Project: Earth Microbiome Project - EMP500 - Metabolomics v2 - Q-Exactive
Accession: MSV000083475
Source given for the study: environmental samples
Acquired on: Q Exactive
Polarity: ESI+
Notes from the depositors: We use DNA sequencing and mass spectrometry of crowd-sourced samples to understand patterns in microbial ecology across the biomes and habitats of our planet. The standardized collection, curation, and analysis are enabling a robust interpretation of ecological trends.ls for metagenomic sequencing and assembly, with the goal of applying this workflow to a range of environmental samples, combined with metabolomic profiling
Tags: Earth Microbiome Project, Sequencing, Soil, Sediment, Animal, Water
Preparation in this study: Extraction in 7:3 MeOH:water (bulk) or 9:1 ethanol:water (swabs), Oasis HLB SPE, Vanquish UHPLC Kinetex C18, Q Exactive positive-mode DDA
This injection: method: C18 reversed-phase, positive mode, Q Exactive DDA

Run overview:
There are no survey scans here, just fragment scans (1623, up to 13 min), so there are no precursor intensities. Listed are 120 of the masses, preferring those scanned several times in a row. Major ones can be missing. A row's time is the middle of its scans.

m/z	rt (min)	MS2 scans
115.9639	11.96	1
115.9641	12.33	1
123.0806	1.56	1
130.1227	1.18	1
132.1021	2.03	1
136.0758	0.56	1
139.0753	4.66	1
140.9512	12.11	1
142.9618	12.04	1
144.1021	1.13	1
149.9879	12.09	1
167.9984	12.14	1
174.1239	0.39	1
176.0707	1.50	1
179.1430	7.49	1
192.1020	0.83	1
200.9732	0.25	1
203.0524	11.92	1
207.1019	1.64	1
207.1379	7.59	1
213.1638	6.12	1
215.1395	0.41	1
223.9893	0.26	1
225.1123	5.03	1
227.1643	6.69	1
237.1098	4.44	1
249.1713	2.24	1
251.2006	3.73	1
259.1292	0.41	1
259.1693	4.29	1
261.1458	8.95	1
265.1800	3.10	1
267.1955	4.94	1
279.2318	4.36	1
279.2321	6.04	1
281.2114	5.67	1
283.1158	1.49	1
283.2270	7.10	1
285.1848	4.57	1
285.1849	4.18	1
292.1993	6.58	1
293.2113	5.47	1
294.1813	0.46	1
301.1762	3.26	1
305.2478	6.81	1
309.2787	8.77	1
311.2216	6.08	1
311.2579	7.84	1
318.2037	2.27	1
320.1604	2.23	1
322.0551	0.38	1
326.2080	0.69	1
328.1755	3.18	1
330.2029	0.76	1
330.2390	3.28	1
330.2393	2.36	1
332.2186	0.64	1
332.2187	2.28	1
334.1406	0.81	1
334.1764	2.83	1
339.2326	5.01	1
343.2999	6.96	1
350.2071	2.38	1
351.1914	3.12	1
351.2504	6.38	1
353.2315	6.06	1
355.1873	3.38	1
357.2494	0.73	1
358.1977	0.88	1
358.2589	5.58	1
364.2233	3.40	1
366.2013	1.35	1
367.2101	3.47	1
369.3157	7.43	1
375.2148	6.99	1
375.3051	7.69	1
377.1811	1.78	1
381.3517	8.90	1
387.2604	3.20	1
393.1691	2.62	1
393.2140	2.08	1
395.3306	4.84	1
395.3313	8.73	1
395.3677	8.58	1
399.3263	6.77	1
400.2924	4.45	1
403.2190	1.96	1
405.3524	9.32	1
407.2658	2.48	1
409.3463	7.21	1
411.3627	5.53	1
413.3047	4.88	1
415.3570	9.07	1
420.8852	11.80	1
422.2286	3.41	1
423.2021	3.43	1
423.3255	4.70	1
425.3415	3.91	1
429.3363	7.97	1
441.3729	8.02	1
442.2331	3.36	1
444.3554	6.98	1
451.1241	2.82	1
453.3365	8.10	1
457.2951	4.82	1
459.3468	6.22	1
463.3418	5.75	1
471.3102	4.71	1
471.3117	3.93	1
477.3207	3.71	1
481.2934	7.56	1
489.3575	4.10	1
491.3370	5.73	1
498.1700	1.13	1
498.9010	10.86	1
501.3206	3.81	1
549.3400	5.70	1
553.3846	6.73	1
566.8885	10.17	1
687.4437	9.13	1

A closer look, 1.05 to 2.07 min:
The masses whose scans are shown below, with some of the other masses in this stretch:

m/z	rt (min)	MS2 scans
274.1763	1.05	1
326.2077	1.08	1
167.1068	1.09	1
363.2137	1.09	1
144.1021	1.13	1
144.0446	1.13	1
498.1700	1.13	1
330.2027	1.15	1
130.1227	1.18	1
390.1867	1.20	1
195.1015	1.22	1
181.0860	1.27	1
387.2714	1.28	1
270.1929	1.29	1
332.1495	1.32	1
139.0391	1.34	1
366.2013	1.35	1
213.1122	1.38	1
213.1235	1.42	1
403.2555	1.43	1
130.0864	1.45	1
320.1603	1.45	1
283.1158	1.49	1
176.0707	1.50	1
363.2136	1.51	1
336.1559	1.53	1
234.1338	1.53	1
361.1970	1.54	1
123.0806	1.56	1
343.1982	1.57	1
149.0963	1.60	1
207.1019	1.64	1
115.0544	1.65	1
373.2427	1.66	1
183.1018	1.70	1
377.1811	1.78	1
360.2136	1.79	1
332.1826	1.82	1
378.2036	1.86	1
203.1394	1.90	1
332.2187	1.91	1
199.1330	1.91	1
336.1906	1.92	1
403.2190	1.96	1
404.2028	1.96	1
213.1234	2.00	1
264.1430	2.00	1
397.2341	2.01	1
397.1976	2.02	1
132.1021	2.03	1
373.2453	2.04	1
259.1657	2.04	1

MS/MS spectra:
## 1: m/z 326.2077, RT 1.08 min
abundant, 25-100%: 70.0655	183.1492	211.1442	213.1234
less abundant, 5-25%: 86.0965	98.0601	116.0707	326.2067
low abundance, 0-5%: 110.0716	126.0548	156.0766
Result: [M+H]+ of C16H27N3O4; a weak lead is Ile-Pro-Pro, CCC(C)C(N)C(=O)N1CCCC1C(=O)N1CCCC1C(=O)O or something close to it. (p = 0.57). Class: Polypeptides.
Fragment ions:
70.0655: C4H8N+
86.0965: C5H12N+
98.0601: C5H8NO+
110.0716: C5H8N3+
116.0707: C5H10NO2+
126.0548: C6H8NO2+
156.0766: C6H10N3O2+ (C10H18O2 lost)
183.1492: C10H19N2O+ (C6H9NO3 lost)
211.1442: C11H19N2O2+ (C5H9NO2 lost)
213.1234: C10H17N2O3+ (C6H11NO lost)
326.2067: C16H28N3O4+ (precursor)

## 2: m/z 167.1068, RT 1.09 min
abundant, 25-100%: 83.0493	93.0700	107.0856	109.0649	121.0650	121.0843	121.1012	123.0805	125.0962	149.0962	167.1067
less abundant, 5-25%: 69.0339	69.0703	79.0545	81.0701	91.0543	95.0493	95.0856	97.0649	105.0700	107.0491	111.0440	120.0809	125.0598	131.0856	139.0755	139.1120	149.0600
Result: Mass differences fit H2O to 149.0962, C2H2O to 125.0962, C2H6O to 121.0650, C2H4O2 to 107.0856. By mass alone: 149.0962 C10H13O+, 139.1120 C9H15O+, 139.0755 C8H11O2+, 125.0962 C8H13O+, 125.0598 C7H9O2+, 123.0805 C8H11O+, 121.0650 C8H9O+, 120.0809 C8H10N+, 111.0440 C6H7O2+, 109.0649 C7H9O+, 107.0856 C8H11+, 107.0491 C7H7O+, 105.0700 C8H9+, 97.0649 C6H9O+, 95.0856 C7H11+, 95.0493 C6H7O+, 93.0700 C7H9+, 91.0543 C7H7+, 83.0493 C5H7O+, 81.0701 C6H9+, 79.0545 C6H7+, 69.0703 C5H9+, 69.0339 C4H5O+. Formula: undetermined. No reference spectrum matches.

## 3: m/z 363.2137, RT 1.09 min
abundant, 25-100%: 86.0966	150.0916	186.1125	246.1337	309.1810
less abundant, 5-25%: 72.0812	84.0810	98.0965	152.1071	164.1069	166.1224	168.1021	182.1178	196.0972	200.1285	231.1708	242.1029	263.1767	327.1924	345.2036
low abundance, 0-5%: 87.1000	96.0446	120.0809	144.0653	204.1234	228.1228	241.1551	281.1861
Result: C16H31N2O7+; most likely C16H30N2O7 as [M+H]+. No structure assigned. (p = 0.73).
Fragment ions:
72.0812: C4H10N+
84.0810: C5H10N+
86.0966: C5H12N+
96.0446: C5H6NO+
98.0965: C6H12N+
150.0916: C9H12NO+
152.1071: C9H14NO+
164.1069: C10H14NO+
166.1224: C10H16NO+ (C6H15NO6 lost)
168.1021: C9H14NO2+ (C7H17NO5 lost)
182.1178: C10H16NO2+ (C6H15NO5 lost)
186.1125: C9H16NO3+ (C7H15NO4 lost)
196.0972: C10H14NO3+
200.1285: C10H18NO3+ (C6H13NO4 lost)
204.1234: C9H18NO4+ (C7H13NO3 lost)
228.1228: C11H18NO4+ (C5H13NO3 lost)
231.1708: C11H23N2O3+ (C5H8O4 lost)
241.1551: C12H21N2O3+ (C4H10O4 lost)
246.1337: C11H20NO5+ (C5H11NO2 lost)
281.1861: C15H25N2O3+
309.1810: C16H25N2O4+ (3 H2O lost)
327.1924: C16H27N2O5+ (2 H2O lost)

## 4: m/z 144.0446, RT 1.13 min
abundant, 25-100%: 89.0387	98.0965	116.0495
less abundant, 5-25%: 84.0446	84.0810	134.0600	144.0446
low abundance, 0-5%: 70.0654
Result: Composition C9H6NO+; not identified further.

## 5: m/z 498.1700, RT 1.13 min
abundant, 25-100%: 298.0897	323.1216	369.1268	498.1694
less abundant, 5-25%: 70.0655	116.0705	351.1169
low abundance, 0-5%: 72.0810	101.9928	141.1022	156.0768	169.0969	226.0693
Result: Likely (anNAM)-Ae, CC(=O)NC1C2OCC(O2)C(O)C1OC(C)C(=O)NC(C)C(=O)NC(CCC(=O)O)C(=O)O or a close isomer (C19H29N3O11, [M+Na]+). (p = 0.84). Class: Carboxylic acids and derivatives.
Fragment ions:
70.0655: C4H8N+
72.0810: C4H10N+
116.0705: C5H10NO2+
141.1022: C7H13N2O+
156.0768: C6H10N3O2+
169.0969: C8H13N2O2+
226.0693: C8H13NNaO5+
298.0897: C11H17NNaO7+
323.1216: C13H20N2NaO6+ (C6H9NO5 lost)
351.1169: C14H20N2NaO7+ (C5H9NO4 lost)
369.1268: C14H22N2NaO8+ (C5H7NO3 lost)
498.1694: C19H29N3NaO11+ (precursor)

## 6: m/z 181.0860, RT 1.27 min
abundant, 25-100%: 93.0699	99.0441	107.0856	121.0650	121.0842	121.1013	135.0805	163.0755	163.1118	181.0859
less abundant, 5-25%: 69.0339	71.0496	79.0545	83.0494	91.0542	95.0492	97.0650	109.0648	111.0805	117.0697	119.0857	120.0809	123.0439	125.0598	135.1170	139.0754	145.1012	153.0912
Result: Mass differences fit H2O to 163.0755, CH2O2 to 135.0805, C2H4O2 to 121.0650, C2H2O3 to 107.0856. By mass alone: 153.0912 C9H13O2+, 135.0805 C9H11O+, 125.0598 C7H9O2+, 123.0439 C7H7O2+, 121.0650 C8H9O+, 120.0809 C8H10N+, 119.0857 C9H11+, 117.0697 C9H9+, 111.0805 C7H11O+, 109.0648 C7H9O+, 107.0856 C8H11+, 99.0441 C5H7O2+, 97.0650 C6H9O+, 95.0492 C6H7O+, 93.0699 C7H9+, 91.0542 C7H7+, 83.0494 C5H7O+, 79.0545 C6H7+, 71.0496 C4H7O+, 69.0339 C4H5O+. Formula: undetermined. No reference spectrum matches.

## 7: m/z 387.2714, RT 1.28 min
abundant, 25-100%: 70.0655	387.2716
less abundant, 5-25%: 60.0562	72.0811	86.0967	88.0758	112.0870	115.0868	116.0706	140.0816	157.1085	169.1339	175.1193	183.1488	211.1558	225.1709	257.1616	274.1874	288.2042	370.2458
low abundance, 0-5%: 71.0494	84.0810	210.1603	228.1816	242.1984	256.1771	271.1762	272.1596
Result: C17H35N6O4+; most likely C17H34N6O4 as [M+H]+. No structure assigned. (p = 0.95). Class: Polypeptides.
Fragment ions:
70.0655: C4H8N+
71.0494: C4H7O+
72.0811: C4H10N+
84.0810: C5H10N+
86.0967: C5H12N+
88.0758: C4H10NO+
112.0870: C5H10N3+
115.0868: C5H11N2O+
116.0706: C5H10NO2+
140.0816: C6H10N3O+
157.1085: C6H13N4O+
169.1339: C9H17N2O+
175.1193: C6H15N4O2+
183.1488: C10H19N2O+
210.1603: C11H20N3O+ (C6H15N3O3 lost)
211.1558: C10H19N4O+ (C7H16N2O3 lost)
225.1709: C11H21N4O+ (C6H14N2O3 lost)
228.1816: C10H22N5O+ (C7H13NO3 lost)
242.1984: C11H24N5O+ (C6H11NO3 lost)
256.1771: C11H22N5O2+ (C6H13NO2 lost)
257.1616: C11H21N4O3+ (C6H14N2O lost)
271.1762: C12H23N4O3+ (C5H12N2O lost)
274.1874: C11H24N5O3+ (C6H11NO lost)
370.2458: C17H32N5O4+ (NH3 lost)
387.2716: C17H35N6O4+ (precursor)
Candidates for C17H34N6O4 [M+H]+, with the chance of each:
Arg-Val-Ile, CCC(C)C(NC(=O)C(NC(=O)C(N)CCCN=C(N)N)C(C)C)C(=O)O, p=0.17
Arg-Val-Leu, CC(C)CC(NC(=O)C(NC(=O)C(N)CCCN=C(N)N)C(C)C)C(=O)O, p=0.09
other, p=0.74

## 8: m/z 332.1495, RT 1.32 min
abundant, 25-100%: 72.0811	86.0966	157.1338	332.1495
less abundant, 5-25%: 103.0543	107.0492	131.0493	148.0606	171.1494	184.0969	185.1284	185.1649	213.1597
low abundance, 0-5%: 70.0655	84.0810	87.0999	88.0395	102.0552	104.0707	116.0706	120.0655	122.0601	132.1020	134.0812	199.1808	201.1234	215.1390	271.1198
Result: Tentative composition C18H22NO5+. Another ion of the same compound would help confirm this. (p = 0.52).
Fragment ions:
72.0811: C4H10N+
84.0810: C5H10N+
86.0966: C5H12N+
102.0552: C4H8NO2+
103.0543: C8H7+
107.0492: C7H7O+
120.0655: C4H10NO3+
131.0493: C9H7O+
132.1020: C6H14NO2+
134.0812: C5H12NO3+ (C13H10O2 lost)
148.0606: C5H10NO4+ (C13H12O lost)
184.0969: C9H14NO3+ (C9H8O2 lost)
332.1495: C18H22NO5+ (precursor)

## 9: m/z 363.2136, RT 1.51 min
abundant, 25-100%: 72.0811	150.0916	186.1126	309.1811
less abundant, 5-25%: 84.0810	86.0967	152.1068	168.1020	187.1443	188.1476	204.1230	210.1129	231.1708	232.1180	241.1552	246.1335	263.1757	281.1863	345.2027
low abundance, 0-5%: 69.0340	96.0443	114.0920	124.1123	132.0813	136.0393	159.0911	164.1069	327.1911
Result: C16H31N2O7+; most likely C16H30N2O7 as [M+H]+. No structure assigned. (p = 0.74).
Fragment ions:
72.0811: C4H10N+
84.0810: C5H10N+
86.0967: C5H12N+
124.1123: C8H14N+
150.0916: C9H12NO+
152.1068: C9H14NO+
159.0911: C10H11N2+
164.1069: C10H14NO+
168.1020: C9H14NO2+ (C7H17NO5 lost)
186.1126: C9H16NO3+ (C7H15NO4 lost)
187.1443: C9H19N2O2+ (C7H12O5 lost)
204.1230: C9H18NO4+ (C7H13NO3 lost)
231.1708: C11H23N2O3+ (C5H8O4 lost)
232.1180: C10H18NO5+ (C6H13NO2 lost)
241.1552: C12H21N2O3+ (C4H10O4 lost)
246.1335: C11H20NO5+ (C5H11NO2 lost)
263.1757: C15H23N2O2+
281.1863: C15H25N2O3+
309.1811: C16H25N2O4+ (3 H2O lost)
327.1911: C16H27N2O5+ (2 H2O lost)
345.2027: C16H29N2O6+ (H2O lost)

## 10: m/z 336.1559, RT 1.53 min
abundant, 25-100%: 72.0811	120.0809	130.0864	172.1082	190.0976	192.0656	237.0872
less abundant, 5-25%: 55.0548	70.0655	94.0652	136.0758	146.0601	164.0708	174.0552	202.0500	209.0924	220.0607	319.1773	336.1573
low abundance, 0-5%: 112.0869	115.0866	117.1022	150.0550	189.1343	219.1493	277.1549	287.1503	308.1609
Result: Tentative composition C16H22N3O5+. (p = 0.54).
Fragment ions:
55.0548: C4H7+
70.0655: C4H8N+
72.0811: C4H10N+
94.0652: C6H8N+
115.0866: C5H11N2O+
117.1022: C5H13N2O+
120.0809: C8H10N+
130.0864: C6H12NO2+
136.0758: C8H10NO+
146.0601: C9H8NO+ (C7H14N2O4 lost)
150.0550: C8H8NO2+ (C8H14N2O3 lost)
164.0708: C9H10NO2+ (C7H12N2O3 lost)
172.1082: C7H14N3O2+ (C9H8O3 lost)
174.0552: C10H8NO2+ (C6H14N2O3 lost)
190.0976: C10H12N3O+ (C6H10O4 lost)
192.0656: C10H10NO3+ (C6H12N2O2 lost)
202.0500: C11H8NO3+ (C5H14N2O2 lost)
209.0924: C10H13N2O3+ (C6H9NO2 lost)
219.1493: C13H19N2O+ (C3H3NO4 lost)
220.0607: C11H10NO4+ (C5H12N2O lost)
237.0872: C11H13N2O4+ (C5H9NO lost)
336.1573: C16H22N3O5+ (precursor)

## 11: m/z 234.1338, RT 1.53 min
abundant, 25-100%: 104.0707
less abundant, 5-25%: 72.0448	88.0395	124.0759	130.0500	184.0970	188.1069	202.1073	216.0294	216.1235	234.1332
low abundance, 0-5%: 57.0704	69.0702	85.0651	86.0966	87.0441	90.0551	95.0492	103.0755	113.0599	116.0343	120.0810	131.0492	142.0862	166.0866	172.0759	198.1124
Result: Tentatively Methyl pantothenate, COC(=O)CCNC(=O)C(O)C(C)(C)CO (C10H19NO5, [M+H]+). (p = 0.63).
Fragment ions:
72.0448: C3H6NO+ (C7H14O4 lost)
87.0441: C4H7O2+ (C6H13NO3 lost)
88.0395: C3H6NO2+ (C7H14O3 lost)
103.0755: C5H11O2+ (C5H9NO3 lost)
104.0707: C4H10NO2+ (C6H10O3 lost)
124.0759: C7H10NO+
130.0500: C5H8NO3+ (C5H12O2 lost)
184.0970: C9H14NO3+
202.1073: C9H16NO4+ (CH4O lost)
216.1235: C10H18NO4+ (H2O lost)
234.1332: C10H20NO5+ (precursor)
Candidates for C10H19NO5 [M+H]+, with the chance of each:
Methyl pantothenate, COC(=O)CCNC(=O)C(O)C(C)(C)CO, p=0.63
other, p=0.37

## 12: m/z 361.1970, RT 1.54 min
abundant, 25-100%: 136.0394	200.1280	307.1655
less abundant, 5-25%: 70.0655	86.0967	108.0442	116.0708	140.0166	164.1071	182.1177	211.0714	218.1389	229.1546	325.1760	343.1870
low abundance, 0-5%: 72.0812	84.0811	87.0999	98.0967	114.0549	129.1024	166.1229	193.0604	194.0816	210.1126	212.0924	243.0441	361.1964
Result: C16H29N2O7+; most likely C16H28N2O7 as [M+H]+. No structure assigned. (p = 0.76). Class: Carboxylic acids and derivatives.
Fragment ions:
70.0655: C4H8N+
86.0967: C5H12N+
108.0442: C6H6NO+
116.0708: C5H10NO2+
129.1024: C6H13N2O+
136.0394: C7H6NO2+
164.1071: C10H14NO+ (C6H15NO6 lost)
166.1229: C10H16NO+ (C6H13NO6 lost)
182.1177: C10H16NO2+ (C6H13NO5 lost)
194.0816: C10H12NO3+
200.1280: C10H18NO3+ (C6H11NO4 lost)
218.1389: C10H20NO4+ (C6H9NO3 lost)
229.1546: C11H21N2O3+ (C5H8O4 lost)
307.1655: C16H23N2O4+ (3 H2O lost)
325.1760: C16H25N2O5+ (2 H2O lost)
343.1870: C16H27N2O6+ (H2O lost)
361.1964: C16H29N2O7+ (precursor)

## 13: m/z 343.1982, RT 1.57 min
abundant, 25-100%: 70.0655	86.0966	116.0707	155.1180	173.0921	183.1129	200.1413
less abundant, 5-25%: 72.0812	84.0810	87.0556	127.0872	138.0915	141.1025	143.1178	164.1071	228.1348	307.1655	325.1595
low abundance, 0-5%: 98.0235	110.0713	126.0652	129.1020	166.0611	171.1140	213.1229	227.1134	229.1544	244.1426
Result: C15H27N4O5+; most likely C15H26N4O5 as [M+H]+. No structure assigned. (p = 0.97). Class: Carboxylic acids and derivatives.
Fragment ions:
70.0655: C4H8N+
72.0812: C4H10N+
84.0810: C5H10N+
86.0966: C5H12N+
87.0556: C3H7N2O+
116.0707: C5H10NO2+
127.0872: C6H11N2O+
138.0915: C8H12NO+
141.1025: C7H13N2O+
143.1178: C7H15N2O+
155.1180: C8H15N2O+ (C7H12N2O4 lost)
164.1071: C10H14NO+ (C5H13N3O4 lost)
173.0921: C7H13N2O3+ (C8H14N2O2 lost)
183.1129: C9H15N2O2+ (C6H12N2O3 lost)
228.1348: C10H18N3O3+ (C5H9NO2 lost)
229.1544: C11H21N2O3+ (C4H6N2O2 lost)
Candidates for C15H26N4O5 [M+H]+, with the chance of each:
Asn-Ile-Pro, CCC(C)C(NC(=O)C(N)CC(N)=O)C(=O)N1CCCC1C(=O)O, p=0.27
Asn-Leu-Pro, CC(C)CC(NC(=O)C(N)CC(N)=O)C(=O)N1CCCC1C(=O)O, p=0.09
other, p=0.64

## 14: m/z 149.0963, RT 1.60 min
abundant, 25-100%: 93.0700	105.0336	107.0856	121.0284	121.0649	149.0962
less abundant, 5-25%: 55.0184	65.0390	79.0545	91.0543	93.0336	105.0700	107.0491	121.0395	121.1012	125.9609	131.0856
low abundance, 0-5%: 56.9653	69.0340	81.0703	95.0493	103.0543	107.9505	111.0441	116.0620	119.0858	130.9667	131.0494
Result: Composition C10H13O+; not identified further. (p = 1.00).
Fragment ions:
55.0184: C3H3O+ (C7H10 lost)
65.0390: C5H5+ (C5H8O lost)
69.0340: C4H5O+ (C6H8 lost)
79.0545: C6H7+ (C4H6O lost)
81.0703: C6H9+ (C4H4O lost)
91.0543: C7H7+ (C3H6O lost)
93.0336: C6H5O+ (C4H8 lost)
93.0700: C7H9+ (C3H4O lost)
95.0493: C6H7O+ (C4H6 lost)
103.0543: C8H7+ (C2H6O lost)
105.0336: C7H5O+ (C3H8 lost)
105.0700: C8H9+ (C2H4O lost)
107.0491: C7H7O+ (C3H6 lost)
107.0856: C8H11+ (C2H2O lost)
119.0858: C9H11+ (CH2O lost)
121.0649: C8H9O+ (C2H4 lost)
149.0962: C10H13O+ (precursor)

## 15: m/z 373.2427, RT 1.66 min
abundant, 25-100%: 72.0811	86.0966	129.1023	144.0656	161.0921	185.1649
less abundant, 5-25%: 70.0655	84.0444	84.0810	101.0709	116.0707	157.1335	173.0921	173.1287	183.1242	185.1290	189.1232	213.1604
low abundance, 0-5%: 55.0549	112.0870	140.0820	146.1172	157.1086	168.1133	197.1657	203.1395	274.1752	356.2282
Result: By mass alone: 173.1287 C8H17N2O2+, 173.0921 C7H13N2O3+, 161.0921 C6H13N2O3+, 157.1335 C8H17N2O+, 144.0656 C6H10NO3+, 129.1023 C6H13N2O+, 116.0707 C5H10NO2+, 101.0709 C4H9N2O+, 86.0966 C5H12N+, 84.0810 C5H10N+, 84.0444 C4H6NO+, 72.0811 C4H10N+, 70.0655 C4H8N+. Possible markers: 86.0966 (leucine or isoleucine immonium), 84.0810 (lysine or pipecolate immonium), 70.0655 (proline immonium). Formula: undetermined. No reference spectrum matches.

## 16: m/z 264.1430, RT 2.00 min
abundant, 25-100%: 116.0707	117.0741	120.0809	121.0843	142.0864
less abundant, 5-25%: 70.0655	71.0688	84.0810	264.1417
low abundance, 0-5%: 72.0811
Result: By mass alone: 142.0864 C7H12NO2+, 120.0809 C8H10N+, 116.0707 C5H10NO2+, 84.0810 C5H10N+, 70.0655 C4H8N+. Possible markers: 120.0809 (phenylalanine immonium), 70.0655 (proline immonium). Formula: undetermined. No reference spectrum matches.

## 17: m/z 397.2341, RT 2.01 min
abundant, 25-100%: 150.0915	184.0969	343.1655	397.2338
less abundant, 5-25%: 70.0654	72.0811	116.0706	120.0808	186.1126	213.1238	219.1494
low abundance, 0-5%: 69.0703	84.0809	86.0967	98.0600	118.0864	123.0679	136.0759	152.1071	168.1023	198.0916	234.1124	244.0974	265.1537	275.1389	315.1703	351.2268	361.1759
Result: By mass alone: 168.1023 C9H14NO2+, 152.1071 C9H14NO+, 150.0915 C9H12NO+, 136.0759 C8H10NO+, 120.0808 C8H10N+, 118.0864 C5H12NO2+, 116.0706 C5H10NO2+, 98.0600 C5H8NO+, 86.0967 C5H12N+, 72.0811 C4H10N+, 70.0654 C4H8N+, 69.0703 C5H9+. Formula: undetermined. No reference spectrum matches.

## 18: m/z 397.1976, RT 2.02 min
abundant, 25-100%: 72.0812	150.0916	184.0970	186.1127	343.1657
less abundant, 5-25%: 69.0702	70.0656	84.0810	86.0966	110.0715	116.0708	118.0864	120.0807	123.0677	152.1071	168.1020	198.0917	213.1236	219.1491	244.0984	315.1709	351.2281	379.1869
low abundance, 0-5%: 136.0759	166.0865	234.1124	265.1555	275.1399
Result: Mass differences fit 3 H2O to 343.1657. Tentative formulas, best first: C19H29N2O7+, score 0.62. The first would be C19H28N2O7 as [M+H]+. Under C19H29N2O7+: fragments: 379.1869 C19H27N2O6+, 343.1657 C19H23N2O4+, 315.1709 C18H23N2O3+, 265.1555 C14H21N2O3+, 234.1124 C13H16NO3+, 219.1491 C13H19N2O+, 213.1236 C10H17N2O3+, 198.0917 C13H12NO+, 186.1127 C9H16NO3+, 184.0970 C9H14NO3+, 168.1020 C9H14NO2+, 166.0865 C9H12NO2+, 152.1071 C9H14NO+, 150.0916 C9H12NO+, 120.0807 C8H10N+, 118.0864 C5H12NO2+, 116.0708 C5H10NO2+, 86.0966 C5H12N+, 84.0810 C5H10N+, 72.0812 C4H10N+, 70.0656 C4H8N+, 69.0702 C5H9+. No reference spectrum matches.

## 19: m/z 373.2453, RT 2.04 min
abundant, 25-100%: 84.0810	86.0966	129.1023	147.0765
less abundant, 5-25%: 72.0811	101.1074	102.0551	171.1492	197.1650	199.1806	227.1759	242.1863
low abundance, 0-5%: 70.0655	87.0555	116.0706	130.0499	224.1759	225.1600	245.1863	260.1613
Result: [M+H]+ of C17H32N4O5; a weak lead is Ile-Ile-Gln, CCC(C)C(N)C(=O)NC(C(=O)NC(CCC(N)=O)C(=O)O)C(C)CC or something close to it. (p = 0.52).
Fragment ions:
72.0811: C4H10N+
84.0810: C5H10N+
86.0966: C5H12N+
87.0555: C3H7N2O+
101.1074: C5H13N2+
102.0551: C4H8NO2+
129.1023: C6H13N2O+
147.0765: C5H11N2O3+
171.1492: C9H19N2O+
197.1650: C11H21N2O+ (C6H12N2O4 lost)
199.1806: C11H23N2O+ (C6H10N2O4 lost)
227.1759: C12H23N2O2+ (C5H10N2O3 lost)
242.1863: C12H24N3O2+ (C5H9NO3 lost)
245.1863: C12H25N2O3+ (C5H8N2O2 lost)
260.1613: C11H22N3O4+ (C6H11NO lost)
Candidates for C17H32N4O5 [M+H]+, with the chance of each:
Ile-Ile-Gln, CCC(C)C(N)C(=O)NC(C(=O)NC(CCC(N)=O)C(=O)O)C(C)CC, p=0.08
Ile-Leu-Gln, CCC(C)C(N)C(=O)NC(CC(C)C)C(=O)NC(CCC(N)=O)C(=O)O, p=0.05
Leu-Ile-Gln, CCC(C)C(NC(=O)C(N)CC(C)C)C(=O)NC(CCC(N)=O)C(=O)O, p=0.04
Leu-Leu-Gln, CC(C)CC(N)C(=O)NC(CC(C)C)C(=O)NC(CCC(N)=O)C(=O)O, p=0.04
other, p=0.79

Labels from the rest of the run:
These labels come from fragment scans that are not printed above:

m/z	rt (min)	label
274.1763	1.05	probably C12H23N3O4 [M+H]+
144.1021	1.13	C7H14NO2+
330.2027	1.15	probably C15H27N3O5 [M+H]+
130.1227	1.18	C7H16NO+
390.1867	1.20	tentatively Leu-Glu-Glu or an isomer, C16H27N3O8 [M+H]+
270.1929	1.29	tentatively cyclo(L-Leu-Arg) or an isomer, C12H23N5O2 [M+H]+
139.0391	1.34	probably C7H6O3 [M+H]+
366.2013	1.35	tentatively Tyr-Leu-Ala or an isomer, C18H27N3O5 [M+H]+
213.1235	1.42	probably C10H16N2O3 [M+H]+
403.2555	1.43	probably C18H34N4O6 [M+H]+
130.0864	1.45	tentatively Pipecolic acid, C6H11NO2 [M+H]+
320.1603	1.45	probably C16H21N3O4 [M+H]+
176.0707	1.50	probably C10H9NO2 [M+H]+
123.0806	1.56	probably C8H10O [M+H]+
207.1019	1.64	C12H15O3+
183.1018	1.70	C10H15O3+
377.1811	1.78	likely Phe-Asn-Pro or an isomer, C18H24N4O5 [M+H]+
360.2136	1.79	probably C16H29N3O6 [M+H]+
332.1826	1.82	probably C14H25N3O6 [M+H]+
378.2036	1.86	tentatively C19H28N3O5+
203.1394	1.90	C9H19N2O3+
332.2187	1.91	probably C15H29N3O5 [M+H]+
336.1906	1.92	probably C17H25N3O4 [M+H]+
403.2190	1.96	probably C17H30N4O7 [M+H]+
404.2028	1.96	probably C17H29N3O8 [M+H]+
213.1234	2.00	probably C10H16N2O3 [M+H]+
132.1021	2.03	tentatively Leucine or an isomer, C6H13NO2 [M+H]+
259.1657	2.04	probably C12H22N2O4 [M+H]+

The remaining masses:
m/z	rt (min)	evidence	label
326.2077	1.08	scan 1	tentatively Ile-Pro-Pro or an isomer, C16H27N3O4 [M+H]+
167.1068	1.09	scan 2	unknown
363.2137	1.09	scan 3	probably C16H30N2O7 [M+H]+
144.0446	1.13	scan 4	probably C9H6NO+
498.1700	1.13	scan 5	likely (anNAM)-Ae or an isomer, C19H29N3O11 [M+Na]+
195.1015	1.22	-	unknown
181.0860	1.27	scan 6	unknown
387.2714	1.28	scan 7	probably C17H34N6O4 [M+H]+
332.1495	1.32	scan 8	tentatively C18H22NO5+
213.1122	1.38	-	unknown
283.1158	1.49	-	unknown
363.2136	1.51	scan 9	probably C16H30N2O7 [M+H]+
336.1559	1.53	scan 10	tentatively C16H22N3O5+
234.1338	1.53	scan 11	tentatively Methyl pantothenate, C10H19NO5 [M+H]+
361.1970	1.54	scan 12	probably C16H28N2O7 [M+H]+
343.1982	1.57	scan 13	probably C15H26N4O5 [M+H]+
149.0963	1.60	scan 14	C10H13O+
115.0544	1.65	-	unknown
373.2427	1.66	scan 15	unknown
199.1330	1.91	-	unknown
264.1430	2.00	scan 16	unknown
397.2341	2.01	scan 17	unknown
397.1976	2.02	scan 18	unknown
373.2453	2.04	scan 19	tentatively Ile-Ile-Gln or an isomer, C17H32N4O5 [M+H]+